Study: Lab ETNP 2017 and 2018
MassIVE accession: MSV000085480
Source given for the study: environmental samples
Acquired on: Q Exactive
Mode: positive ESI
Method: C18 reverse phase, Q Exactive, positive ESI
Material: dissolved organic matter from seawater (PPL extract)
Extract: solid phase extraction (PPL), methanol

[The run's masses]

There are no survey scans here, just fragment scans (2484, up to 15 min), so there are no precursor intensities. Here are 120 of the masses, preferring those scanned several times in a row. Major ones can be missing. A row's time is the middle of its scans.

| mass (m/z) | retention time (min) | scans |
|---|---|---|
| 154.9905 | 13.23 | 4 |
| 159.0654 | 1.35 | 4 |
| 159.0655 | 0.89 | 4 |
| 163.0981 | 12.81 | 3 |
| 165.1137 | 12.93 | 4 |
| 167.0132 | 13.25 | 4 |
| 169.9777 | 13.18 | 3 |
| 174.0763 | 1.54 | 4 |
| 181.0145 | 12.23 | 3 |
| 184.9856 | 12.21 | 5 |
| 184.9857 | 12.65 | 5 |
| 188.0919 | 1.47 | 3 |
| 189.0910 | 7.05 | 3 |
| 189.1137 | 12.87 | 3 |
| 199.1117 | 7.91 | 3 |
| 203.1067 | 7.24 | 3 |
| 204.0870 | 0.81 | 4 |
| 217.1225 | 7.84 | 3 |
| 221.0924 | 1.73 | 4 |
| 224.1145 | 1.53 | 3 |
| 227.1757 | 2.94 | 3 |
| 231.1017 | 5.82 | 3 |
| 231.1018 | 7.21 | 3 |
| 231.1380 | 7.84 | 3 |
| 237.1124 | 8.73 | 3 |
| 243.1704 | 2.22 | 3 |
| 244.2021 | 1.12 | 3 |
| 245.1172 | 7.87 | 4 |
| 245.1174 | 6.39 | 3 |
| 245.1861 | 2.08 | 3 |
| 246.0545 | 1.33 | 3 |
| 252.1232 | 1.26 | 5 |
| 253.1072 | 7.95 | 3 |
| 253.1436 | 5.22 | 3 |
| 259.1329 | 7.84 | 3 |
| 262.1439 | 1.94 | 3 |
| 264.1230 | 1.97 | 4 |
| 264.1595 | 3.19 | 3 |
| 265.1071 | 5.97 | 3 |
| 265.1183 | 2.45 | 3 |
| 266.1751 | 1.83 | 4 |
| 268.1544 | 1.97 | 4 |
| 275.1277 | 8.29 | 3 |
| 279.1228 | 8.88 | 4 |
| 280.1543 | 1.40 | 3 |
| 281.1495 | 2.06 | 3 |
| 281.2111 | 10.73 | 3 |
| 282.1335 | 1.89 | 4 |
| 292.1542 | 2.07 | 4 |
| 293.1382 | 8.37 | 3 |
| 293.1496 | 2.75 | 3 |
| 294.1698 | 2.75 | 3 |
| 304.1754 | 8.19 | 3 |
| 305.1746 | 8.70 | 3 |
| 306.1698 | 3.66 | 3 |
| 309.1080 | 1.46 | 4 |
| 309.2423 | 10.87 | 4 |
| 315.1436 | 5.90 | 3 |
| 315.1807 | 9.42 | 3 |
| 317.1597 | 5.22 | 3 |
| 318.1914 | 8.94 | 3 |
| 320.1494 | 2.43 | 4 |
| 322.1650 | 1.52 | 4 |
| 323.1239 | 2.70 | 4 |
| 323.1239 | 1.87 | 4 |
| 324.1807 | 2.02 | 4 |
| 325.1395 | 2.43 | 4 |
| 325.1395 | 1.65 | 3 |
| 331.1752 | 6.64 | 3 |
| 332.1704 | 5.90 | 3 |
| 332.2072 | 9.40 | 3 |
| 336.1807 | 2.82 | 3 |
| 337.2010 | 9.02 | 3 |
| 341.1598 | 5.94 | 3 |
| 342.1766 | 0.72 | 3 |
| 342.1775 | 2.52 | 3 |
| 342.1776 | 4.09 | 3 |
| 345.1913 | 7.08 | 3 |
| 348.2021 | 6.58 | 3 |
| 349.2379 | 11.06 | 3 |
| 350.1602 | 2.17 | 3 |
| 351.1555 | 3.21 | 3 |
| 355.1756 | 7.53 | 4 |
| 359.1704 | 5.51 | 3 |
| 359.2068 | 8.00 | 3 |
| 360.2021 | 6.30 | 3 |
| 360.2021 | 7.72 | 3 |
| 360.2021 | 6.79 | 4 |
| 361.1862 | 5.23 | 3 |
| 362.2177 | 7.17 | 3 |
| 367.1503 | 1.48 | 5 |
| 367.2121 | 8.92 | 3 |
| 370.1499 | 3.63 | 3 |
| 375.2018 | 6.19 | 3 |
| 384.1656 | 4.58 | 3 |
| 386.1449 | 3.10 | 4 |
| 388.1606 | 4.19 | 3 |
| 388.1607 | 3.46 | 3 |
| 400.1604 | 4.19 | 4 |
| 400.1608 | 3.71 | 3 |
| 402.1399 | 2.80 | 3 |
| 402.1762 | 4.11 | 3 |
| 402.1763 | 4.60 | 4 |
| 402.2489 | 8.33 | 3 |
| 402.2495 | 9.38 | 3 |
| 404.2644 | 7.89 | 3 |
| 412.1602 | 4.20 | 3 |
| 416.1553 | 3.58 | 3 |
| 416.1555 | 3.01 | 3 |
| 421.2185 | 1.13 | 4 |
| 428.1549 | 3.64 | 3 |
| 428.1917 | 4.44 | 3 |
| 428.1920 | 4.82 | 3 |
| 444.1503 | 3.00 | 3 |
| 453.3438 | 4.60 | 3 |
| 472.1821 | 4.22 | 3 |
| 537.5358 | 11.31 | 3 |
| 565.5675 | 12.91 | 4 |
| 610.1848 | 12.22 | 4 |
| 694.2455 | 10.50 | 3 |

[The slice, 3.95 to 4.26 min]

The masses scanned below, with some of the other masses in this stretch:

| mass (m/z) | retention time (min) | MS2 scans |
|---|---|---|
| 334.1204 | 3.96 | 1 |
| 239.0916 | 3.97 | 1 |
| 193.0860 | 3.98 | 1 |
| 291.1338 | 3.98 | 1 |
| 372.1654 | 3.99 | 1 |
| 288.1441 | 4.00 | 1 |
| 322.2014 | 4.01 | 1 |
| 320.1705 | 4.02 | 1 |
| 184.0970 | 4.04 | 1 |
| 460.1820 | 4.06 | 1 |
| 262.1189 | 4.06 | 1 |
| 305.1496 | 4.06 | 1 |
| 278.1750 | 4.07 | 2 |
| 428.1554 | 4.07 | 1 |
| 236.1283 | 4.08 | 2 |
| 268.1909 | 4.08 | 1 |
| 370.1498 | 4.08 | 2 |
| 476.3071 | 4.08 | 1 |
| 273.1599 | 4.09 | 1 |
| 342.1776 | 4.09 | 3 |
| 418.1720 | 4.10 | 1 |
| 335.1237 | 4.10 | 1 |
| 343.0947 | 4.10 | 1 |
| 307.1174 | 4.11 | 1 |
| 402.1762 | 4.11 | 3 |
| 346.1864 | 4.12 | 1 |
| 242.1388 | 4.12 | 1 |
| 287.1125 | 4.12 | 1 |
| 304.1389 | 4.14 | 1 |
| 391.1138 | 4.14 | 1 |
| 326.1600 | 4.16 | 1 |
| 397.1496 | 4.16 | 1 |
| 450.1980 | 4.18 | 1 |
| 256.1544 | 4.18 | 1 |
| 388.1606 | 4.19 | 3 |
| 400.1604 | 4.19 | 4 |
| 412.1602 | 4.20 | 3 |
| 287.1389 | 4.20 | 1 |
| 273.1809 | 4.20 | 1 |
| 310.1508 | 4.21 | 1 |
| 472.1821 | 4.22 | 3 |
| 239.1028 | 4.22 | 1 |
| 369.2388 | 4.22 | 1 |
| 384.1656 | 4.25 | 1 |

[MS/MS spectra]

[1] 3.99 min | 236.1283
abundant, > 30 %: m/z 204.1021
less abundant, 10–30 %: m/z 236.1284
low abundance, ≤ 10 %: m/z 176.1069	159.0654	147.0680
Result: Ion C13H18NO3+, likely [M+H]+ of C13H17NO3; structure open.
Annotated peaks:
176.1069 C11H14NO+ (C2H4O2 lost)
204.1021 C12H14NO2+ (CH4O lost)
236.1284 C13H18NO3+ (precursor)

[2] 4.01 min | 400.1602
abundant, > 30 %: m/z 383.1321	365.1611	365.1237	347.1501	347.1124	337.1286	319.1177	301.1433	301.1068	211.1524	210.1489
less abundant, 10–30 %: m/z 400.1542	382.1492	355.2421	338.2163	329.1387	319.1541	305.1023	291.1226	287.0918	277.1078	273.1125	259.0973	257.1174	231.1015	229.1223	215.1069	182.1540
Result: Ion formula C18H26NO9+; adduct and structure open.
Annotated peaks:
182.1540 C11H20NO+
210.1489 C12H20NO2+
215.1069 C14H15O2+
229.1223 C15H17O2+
231.1015 C14H15O3+
257.1174 C16H17O3+
259.0973 C15H15O4+
273.1125 C16H17O4+
277.1078 C15H17O5+
287.0918 C16H15O5+
291.1226 C16H19O5+
301.1068 C17H17O5+
305.1023 C16H17O6+
319.1177 C17H19O6+
337.1286 C17H21O7+ (CH5NO2 lost)
347.1124 C18H19O7+ (2 H2O + NH3 lost)
365.1237 C18H21O8+ (H2O + NH3 lost)
382.1492 C18H24NO8+ (H2O lost)

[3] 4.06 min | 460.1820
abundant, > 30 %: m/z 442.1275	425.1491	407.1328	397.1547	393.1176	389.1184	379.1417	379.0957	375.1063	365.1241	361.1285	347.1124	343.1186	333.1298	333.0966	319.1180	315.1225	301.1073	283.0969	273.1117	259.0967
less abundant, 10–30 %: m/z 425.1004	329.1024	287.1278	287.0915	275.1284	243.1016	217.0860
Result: Ion C20H30NO11+, likely [M+NH4]+ of C20H26O11; structure open.
Annotated peaks:
217.0860 C13H13O3+
243.1016 C15H15O3+
275.1284 C16H19O4+
283.0969 C17H15O4+
287.1278 C17H19O4+
301.1073 C17H17O5+
315.1225 C18H19O5+
319.1180 C17H19O6+
329.1024 C18H17O6+
333.0966 C17H17O7+
343.1186 C19H19O6+
347.1124 C18H19O7+
361.1285 C19H21O7+
365.1241 C18H21O8+
375.1063 C19H19O8+
393.1176 C19H21O9+
407.1328 C20H23O9+ (2 H2O + NH3 lost)

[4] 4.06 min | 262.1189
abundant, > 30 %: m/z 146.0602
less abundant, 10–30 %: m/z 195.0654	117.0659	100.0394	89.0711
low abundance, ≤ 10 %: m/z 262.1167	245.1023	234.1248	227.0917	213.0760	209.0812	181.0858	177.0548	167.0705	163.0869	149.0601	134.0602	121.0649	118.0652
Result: Ion C13H16N3O3+, likely [M+H]+ of C13H15N3O3; structure open.
Annotated peaks:
89.0711 C3H9N2O+
100.0394 C4H6NO2+
117.0659 C4H9N2O2+
118.0652 C8H8N+
121.0649 C8H9O+
134.0602 C8H8NO+
146.0602 C9H8NO+
167.0705 C9H11O3+ (C4H5N3 lost)
262.1167 C13H16N3O3+ (precursor)

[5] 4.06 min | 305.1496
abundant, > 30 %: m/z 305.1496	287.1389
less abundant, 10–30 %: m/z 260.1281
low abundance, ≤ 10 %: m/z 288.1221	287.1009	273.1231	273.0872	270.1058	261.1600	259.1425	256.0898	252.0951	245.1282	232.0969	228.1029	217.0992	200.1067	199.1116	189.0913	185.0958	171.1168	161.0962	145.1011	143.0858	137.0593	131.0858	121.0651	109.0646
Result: Ion C16H21N2O4+, likely [M+H]+ of C16H20N2O4; structure open.
Annotated peaks:
199.1116 C14H15O+
228.1029 C14H14NO2+ (C2H7NO2 lost)
232.0969 C13H14NO3+ (C3H7NO lost)
245.1282 C14H17N2O2+ (C2H4O2 lost)
260.1281 C15H18NO3+ (CH3NO lost)
261.1600 C15H21N2O2+ (CO2 lost)
273.1231 C15H17N2O3+ (CH4O lost)
287.1389 C16H19N2O3+ (H2O lost)
288.1221 C16H18NO4+ (NH3 lost)
305.1496 C16H21N2O4+ (precursor)

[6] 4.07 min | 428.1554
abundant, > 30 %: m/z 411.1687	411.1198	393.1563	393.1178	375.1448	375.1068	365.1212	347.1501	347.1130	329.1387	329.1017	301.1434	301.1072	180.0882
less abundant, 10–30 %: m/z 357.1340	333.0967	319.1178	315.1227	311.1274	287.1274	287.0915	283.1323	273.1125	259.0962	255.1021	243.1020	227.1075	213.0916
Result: Ion C19H26NO10+, likely [M+NH4]+ of C19H22O10; structure open.
Annotated peaks:
213.0916 C14H13O2+
227.1075 C15H15O2+
243.1020 C15H15O3+
255.1021 C16H15O3+
259.0962 C15H15O4+
273.1125 C16H17O4+
283.1323 C18H19O3+
287.0915 C16H15O5+
287.1274 C17H19O4+
301.1072 C17H17O5+
301.1434 C18H21O4+
315.1227 C18H19O5+
319.1178 C17H19O6+
329.1017 C18H17O6+
333.0967 C17H17O7+
347.1130 C18H19O7+
375.1068 C19H19O8+ (2 H2O + NH3 lost)
393.1178 C19H21O9+ (H2O + NH3 lost)

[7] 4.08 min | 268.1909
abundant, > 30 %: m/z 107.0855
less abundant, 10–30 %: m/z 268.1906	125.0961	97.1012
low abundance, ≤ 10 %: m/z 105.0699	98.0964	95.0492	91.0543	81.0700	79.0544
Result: Ion formula C15H26NO3+; adduct and structure open.
Annotated peaks:
79.0544 C6H7+
97.1012 C7H13+
107.0855 C8H11+
125.0961 C8H13O+
268.1906 C15H26NO3+ (precursor)

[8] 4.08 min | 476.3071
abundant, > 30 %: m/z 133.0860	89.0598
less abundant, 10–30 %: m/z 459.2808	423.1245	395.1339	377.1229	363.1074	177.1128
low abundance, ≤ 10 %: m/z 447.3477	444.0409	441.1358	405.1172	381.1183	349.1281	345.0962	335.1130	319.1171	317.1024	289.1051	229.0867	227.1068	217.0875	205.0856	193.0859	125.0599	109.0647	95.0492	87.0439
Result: Likely decaethylene glycol, OCCOCCOCCOCCOCCOCCOCCOCCOCCOCCO (C20H42O11, [M+NH4]+).
Annotated peaks:
87.0439 C4H7O2+
89.0598 C4H9O2+ (piece *CCOCCO)
95.0492 C6H7O+
109.0647 C7H9O+
125.0599 C7H9O2+
133.0860 C6H13O3+ (piece *CCOCCOCCO)
177.1128 C8H17O4+ (piece *CCOCCOCCOCCO)
193.0859 C11H13O3+
205.0856 C12H13O3+
227.1068 C15H15O2+
229.0867 C14H13O3+
459.2808 C20H43O11+ (NH3 lost)
Candidates for C20H42O11 [M+NH4]+, with the chance of each:
decaethylene glycol, OCCOCCOCCOCCOCCOCCOCCOCCOCCOCCO (85%)
something else (15%)

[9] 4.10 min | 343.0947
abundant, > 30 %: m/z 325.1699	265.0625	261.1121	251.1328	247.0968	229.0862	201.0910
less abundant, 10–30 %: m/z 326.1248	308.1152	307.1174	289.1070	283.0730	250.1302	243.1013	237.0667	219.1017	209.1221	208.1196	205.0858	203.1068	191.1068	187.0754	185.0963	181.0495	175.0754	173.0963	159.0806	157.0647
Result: Ion C16H20ClO6+, likely [M+H]+ of C16H19ClO6; structure open.
Annotated peaks:
157.0647 C11H9O+
159.0806 C11H11O+
173.0963 C12H13O+
175.0754 C11H11O2+
181.0495 C9H9O4+
185.0963 C13H13O+
187.0754 C12H11O2+
191.1068 C12H15O2+
201.0910 C13H13O2+
203.1068 C13H15O2+
205.0858 C12H13O3+
219.1017 C13H15O3+
229.0862 C14H13O3+
243.1013 C15H15O3+
247.0968 C14H15O4+ (C2H5ClO2 lost)
261.1121 C15H17O4+ (CH3ClO2 lost)
265.0625 C14H14ClO3+ (C2H6O3 lost)
283.0730 C14H16ClO4+ (C2H4O2 lost)
289.1070 C16H17O5+
307.1174 C16H19O6+ (HCl lost)

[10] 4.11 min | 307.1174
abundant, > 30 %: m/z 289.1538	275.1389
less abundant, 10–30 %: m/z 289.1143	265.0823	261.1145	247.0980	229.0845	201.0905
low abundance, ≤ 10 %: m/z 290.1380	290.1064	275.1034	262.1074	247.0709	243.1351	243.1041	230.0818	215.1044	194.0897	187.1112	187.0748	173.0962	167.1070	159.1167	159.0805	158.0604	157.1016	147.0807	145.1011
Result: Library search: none. No formula scored well. Low-mass fragments fit 167.1070 C10H15O2+, 159.1167 C12H15+, 157.1016 C12H13+, 145.1011 C11H13+.

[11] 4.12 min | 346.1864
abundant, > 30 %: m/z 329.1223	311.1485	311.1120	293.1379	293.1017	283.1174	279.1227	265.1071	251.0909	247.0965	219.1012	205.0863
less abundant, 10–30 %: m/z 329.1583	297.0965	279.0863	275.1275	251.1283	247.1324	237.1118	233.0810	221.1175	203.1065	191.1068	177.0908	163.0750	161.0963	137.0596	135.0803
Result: Ion C16H28NO7+, likely [M+NH4]+ of C16H24O7; structure open.
Annotated peaks:
135.0803 C9H11O+
137.0596 C8H9O2+
161.0963 C11H13O+
163.0750 C10H11O2+
177.0908 C11H13O2+
203.1065 C13H15O2+
219.1012 C13H15O3+
221.1175 C13H17O3+
233.0810 C13H13O4+
237.1118 C13H17O4+
247.0965 C14H15O4+
247.1324 C15H19O3+
251.0909 C13H15O5+
251.1283 C14H19O4+
265.1071 C14H17O5+
275.1275 C16H19O4+
279.1227 C15H19O5+
283.1174 C14H19O6+
293.1379 C16H21O5+ (2 H2O + NH3 lost)
311.1485 C16H23O6+ (H2O + NH3 lost)

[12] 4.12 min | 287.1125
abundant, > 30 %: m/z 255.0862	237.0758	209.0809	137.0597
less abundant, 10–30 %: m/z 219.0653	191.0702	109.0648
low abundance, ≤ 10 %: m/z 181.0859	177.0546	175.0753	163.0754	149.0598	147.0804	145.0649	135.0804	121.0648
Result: Ion C13H19O7+, likely [M+H]+ of C13H18O7; structure open.
Annotated peaks:
109.0648 C7H9O+
137.0597 C8H9O2+
149.0598 C9H9O2+
163.0754 C10H11O2+
175.0753 C11H11O2+
181.0859 C10H13O3+
191.0702 C11H11O3+
209.0809 C11H13O4+ (C2H6O3 lost)
219.0653 C12H11O4+
237.0758 C12H13O5+
255.0862 C12H15O6+ (CH4O lost)

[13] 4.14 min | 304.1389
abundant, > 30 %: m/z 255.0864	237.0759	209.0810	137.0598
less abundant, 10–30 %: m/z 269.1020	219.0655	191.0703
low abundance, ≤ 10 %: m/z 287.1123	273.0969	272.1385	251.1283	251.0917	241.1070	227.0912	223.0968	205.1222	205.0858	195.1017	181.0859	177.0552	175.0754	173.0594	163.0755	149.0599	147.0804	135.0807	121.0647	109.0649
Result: Elutes with scan 12, and the two masses fit one molecule, C13H18O7, as [M+H]+ there and [M+NH4]+ here. That would make the ion C13H22NO7+.
Annotated peaks:
109.0649 C7H9O+
137.0598 C8H9O2+
163.0755 C10H11O2+
175.0754 C11H11O2+
181.0859 C10H13O3+
191.0703 C11H11O3+
209.0810 C11H13O4+
219.0655 C12H11O4+
223.0968 C12H15O4+
237.0759 C12H13O5+
241.1070 C12H17O5+ (CH5NO2 lost)
251.0917 C13H15O5+ (2 H2O + NH3 lost)
255.0864 C12H15O6+
269.1020 C13H17O6+ (H2O + NH3 lost)
273.0969 C12H17O7+ (CH5N lost)
287.1123 C13H19O7+ (NH3 lost)

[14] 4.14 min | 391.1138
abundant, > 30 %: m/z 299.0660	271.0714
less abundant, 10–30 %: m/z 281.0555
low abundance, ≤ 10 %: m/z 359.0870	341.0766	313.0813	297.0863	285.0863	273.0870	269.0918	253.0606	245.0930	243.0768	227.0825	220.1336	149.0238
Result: Ion C18H19N2O8+, likely [M+H]+ of C18H18N2O8; structure open.
Annotated peaks:
243.0768 C13H11N2O3+
271.0714 C14H11N2O4+
281.0555 C15H9N2O4+
299.0660 C15H11N2O5+ (C3H8O3 lost)

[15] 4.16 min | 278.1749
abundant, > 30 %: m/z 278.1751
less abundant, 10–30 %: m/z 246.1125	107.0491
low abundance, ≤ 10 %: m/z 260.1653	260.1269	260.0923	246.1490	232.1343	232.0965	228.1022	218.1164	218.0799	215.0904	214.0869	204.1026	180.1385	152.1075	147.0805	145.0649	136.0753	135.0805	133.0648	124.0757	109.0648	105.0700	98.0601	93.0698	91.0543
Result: Best ion formula, uncertain: C16H24NO3+.

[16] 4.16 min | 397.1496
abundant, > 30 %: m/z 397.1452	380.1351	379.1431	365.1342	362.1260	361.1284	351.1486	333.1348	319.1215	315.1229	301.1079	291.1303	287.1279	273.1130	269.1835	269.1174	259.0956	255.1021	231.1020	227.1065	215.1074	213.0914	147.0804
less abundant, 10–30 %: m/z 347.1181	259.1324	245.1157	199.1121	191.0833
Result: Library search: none. No formula scored well. Losses from the precursor: 2 H2O to 361.1284.

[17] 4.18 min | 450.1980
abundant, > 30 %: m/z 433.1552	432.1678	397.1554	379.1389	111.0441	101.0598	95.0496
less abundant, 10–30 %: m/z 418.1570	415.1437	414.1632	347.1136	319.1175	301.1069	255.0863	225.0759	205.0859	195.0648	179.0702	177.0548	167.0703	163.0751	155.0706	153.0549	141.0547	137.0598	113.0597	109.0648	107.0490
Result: Best ion formula, uncertain: C19H32NO11+.
Annotated peaks:
95.0496 C6H7O+
101.0598 C5H9O2+
107.0490 C7H7O+
109.0648 C7H9O+
111.0441 C6H7O2+
113.0597 C6H9O2+
137.0598 C8H9O2+
141.0547 C7H9O3+
153.0549 C8H9O3+
155.0706 C8H11O3+
163.0751 C10H11O2+
167.0703 C9H11O3+
177.0548 C10H9O3+
179.0702 C10H11O3+
195.0648 C10H11O4+
205.0859 C12H13O3+
225.0759 C11H13O5+
255.0863 C12H15O6+
301.1069 C17H17O5+
319.1175 C17H19O6+
347.1136 C18H19O7+
379.1389 C19H23O8+
Candidates for C19H28O11 [M+NH4]+, with the chance of each:
COc1ccc(OC2OC(C)C(O)C(O)C2OC2OC(CO)C(O)C(O)C2O)cc1 (13%)
COc1ccc(OC2OC(C)C(OC3OC(CO)C(O)C(O)C3O)C(O)C2O)cc1 (3%)
something else (84%)

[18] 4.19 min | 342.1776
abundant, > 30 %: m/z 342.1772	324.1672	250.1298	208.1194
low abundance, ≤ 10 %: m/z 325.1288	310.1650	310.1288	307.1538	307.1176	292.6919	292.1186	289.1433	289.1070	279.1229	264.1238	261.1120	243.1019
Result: Best ion formula, uncertain: C14H24N5O5+.
Annotated peaks:
208.1194 C9H14N5O+
250.1298 C11H16N5O2+ (C3H8O3 lost)
324.1672 C14H22N5O4+ (H2O lost)
342.1772 C14H24N5O5+ (precursor)

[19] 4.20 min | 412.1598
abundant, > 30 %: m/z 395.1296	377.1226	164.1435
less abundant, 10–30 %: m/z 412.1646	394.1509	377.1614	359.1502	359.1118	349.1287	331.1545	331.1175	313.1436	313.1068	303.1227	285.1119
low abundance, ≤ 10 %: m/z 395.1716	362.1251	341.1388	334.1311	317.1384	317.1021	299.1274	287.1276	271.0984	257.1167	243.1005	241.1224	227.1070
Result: Ion formula C19H26NO9+; adduct and structure open. This scan alone may not settle the call.
Annotated peaks:
164.1435 C11H18N+
227.1070 C15H15O2+
241.1224 C16H17O2+
257.1167 C16H17O3+
285.1119 C17H17O4+
287.1276 C17H19O4+
299.1274 C18H19O4+
303.1227 C17H19O5+
313.1068 C18H17O5+
317.1021 C17H17O6+
317.1384 C18H21O5+ (CH5NO4 lost)
331.1175 C18H19O6+
349.1287 C18H21O7+ (CH5NO2 lost)
359.1118 C19H19O7+ (2 H2O + NH3 lost)
377.1226 C19H21O8+ (H2O + NH3 lost)
394.1509 C19H24NO8+ (H2O lost)
412.1646 C19H26NO9+ (precursor)

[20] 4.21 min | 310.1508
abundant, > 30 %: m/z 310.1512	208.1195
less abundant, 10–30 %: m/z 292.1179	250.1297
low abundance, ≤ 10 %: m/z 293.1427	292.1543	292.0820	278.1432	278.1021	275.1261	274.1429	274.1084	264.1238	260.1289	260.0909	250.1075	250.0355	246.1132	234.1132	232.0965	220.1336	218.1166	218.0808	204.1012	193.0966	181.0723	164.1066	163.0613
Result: Best ion formula, uncertain: C13H20N5O4+.
Annotated peaks:
181.0723 C7H9N4O2+
208.1195 C9H14N5O+
250.1297 C11H16N5O2+ (C2H4O2 lost)
310.1512 C13H20N5O4+ (precursor)

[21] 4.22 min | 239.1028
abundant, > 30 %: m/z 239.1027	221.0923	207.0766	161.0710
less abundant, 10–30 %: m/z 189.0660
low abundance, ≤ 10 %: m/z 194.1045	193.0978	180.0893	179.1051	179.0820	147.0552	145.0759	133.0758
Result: Ion C11H15N2O4+, likely [M+H]+ of C11H14N2O4; structure open.
Annotated peaks:
133.0758 C8H9N2+
147.0552 C8H7N2O+ (C3H8O3 lost)
161.0710 C9H9N2O+ (C2H6O3 lost)
179.0820 C9H11N2O2+ (C2H4O2 lost)
189.0660 C10H9N2O2+
193.0978 C10H13N2O2+ (CH2O2 lost)
207.0766 C10H11N2O3+ (CH4O lost)
221.0923 C11H13N2O3+ (H2O lost)
239.1027 C11H15N2O4+ (precursor)
Candidates for C11H14N2O4 [M+H]+, with the chance of each:
3-[5-(3-methoxy-3-oxopropyl)pyrazin-2-yl]propanoic acid, COC(=O)CCc1cnc(CCC(=O)O)cn1 (18%)
something else (82%)

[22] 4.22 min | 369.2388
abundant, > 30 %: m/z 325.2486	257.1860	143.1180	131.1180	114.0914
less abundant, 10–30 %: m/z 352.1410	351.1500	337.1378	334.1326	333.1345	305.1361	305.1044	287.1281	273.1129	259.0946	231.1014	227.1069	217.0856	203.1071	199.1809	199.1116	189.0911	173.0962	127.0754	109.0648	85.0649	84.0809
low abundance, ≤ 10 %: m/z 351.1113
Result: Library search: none. Ranked ion formulas (unconfirmed): C19H33N2O5+, score 0.30. Losses from the precursor: CO2 to 325.2486. Low-mass fragments fit 143.1180 C7H15N2O+, 131.1180 C6H15N2O+, 127.0754 C7H11O2+, 114.0914 C6H12NO+, 109.0648 C7H9O+, 85.0649 C5H9O+, 84.0809 C5H10N+. Possible markers: 84.0809 (lysine or pipecolate immonium).

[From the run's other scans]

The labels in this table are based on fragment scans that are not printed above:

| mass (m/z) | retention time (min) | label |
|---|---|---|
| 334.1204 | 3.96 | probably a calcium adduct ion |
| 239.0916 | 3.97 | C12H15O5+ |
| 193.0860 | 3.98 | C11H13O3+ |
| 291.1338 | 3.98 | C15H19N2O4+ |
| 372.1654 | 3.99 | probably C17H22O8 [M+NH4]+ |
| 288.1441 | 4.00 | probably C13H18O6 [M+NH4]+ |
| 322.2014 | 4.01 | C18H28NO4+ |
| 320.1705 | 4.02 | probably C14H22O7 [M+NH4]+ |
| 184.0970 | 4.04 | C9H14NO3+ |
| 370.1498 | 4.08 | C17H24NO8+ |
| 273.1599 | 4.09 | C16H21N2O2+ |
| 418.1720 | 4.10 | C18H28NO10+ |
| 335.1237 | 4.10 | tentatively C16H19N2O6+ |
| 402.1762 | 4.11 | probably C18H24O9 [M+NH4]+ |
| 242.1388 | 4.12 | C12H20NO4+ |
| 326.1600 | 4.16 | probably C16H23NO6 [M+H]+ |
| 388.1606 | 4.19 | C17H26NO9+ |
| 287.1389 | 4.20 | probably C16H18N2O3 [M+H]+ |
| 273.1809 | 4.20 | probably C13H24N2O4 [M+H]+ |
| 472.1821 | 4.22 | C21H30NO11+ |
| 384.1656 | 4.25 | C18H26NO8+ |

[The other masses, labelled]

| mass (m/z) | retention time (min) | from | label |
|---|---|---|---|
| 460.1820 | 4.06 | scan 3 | probably C20H26O11 [M+NH4]+ |
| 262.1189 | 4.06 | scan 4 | probably C13H15N3O3 [M+H]+ |
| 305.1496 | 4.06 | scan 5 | probably C16H20N2O4 [M+H]+ |
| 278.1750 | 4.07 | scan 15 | tentatively C16H24NO3+ |
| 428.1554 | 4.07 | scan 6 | probably C19H22O10 [M+NH4]+ |
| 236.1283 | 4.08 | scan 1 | probably C13H17NO3 [M+H]+ |
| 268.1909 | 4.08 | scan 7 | C15H26NO3+ |
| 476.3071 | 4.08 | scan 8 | likely decaethylene glycol, C20H42O11 [M+NH4]+, usually a lab contaminant |
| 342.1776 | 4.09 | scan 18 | tentatively C14H24N5O5+ |
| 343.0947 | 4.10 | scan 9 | probably C16H19ClO6 [M+H]+ |
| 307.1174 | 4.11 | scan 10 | unlabelled |
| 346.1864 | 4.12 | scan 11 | probably C16H24O7 [M+NH4]+ |
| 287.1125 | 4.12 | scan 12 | probably C13H18O7 [M+H]+ |
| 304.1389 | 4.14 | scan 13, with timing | probably [M+NH4]+ of the molecule that gives 287.1125 (C13H18O7) |
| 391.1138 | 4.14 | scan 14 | probably C18H18N2O8 [M+H]+ |
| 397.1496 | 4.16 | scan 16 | unlabelled |
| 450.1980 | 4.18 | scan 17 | tentatively C19H32NO11+ |
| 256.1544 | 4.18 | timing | probably [M+H-NH3]+ of the molecule that gives 273.1809 (C13H24N2O4) |
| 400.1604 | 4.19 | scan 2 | C18H26NO9+ |
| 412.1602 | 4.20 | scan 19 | probably C19H26NO9+ |
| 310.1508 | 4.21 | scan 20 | tentatively C13H20N5O4+ |
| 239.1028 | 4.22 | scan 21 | probably C11H14N2O4 [M+H]+ |
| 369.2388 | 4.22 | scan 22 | unlabelled |

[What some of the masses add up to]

- At 4.12 min, 2 masses probably come from one molecule, C13H18O7: 287.1125 [M+H]+ and 304.1389 [M+NH4]+.
- At 4.20 min, 2 masses probably come from one molecule, C13H24N2O4: 273.1809 [M+H]+ and 256.1544 [M+H-NH3]+.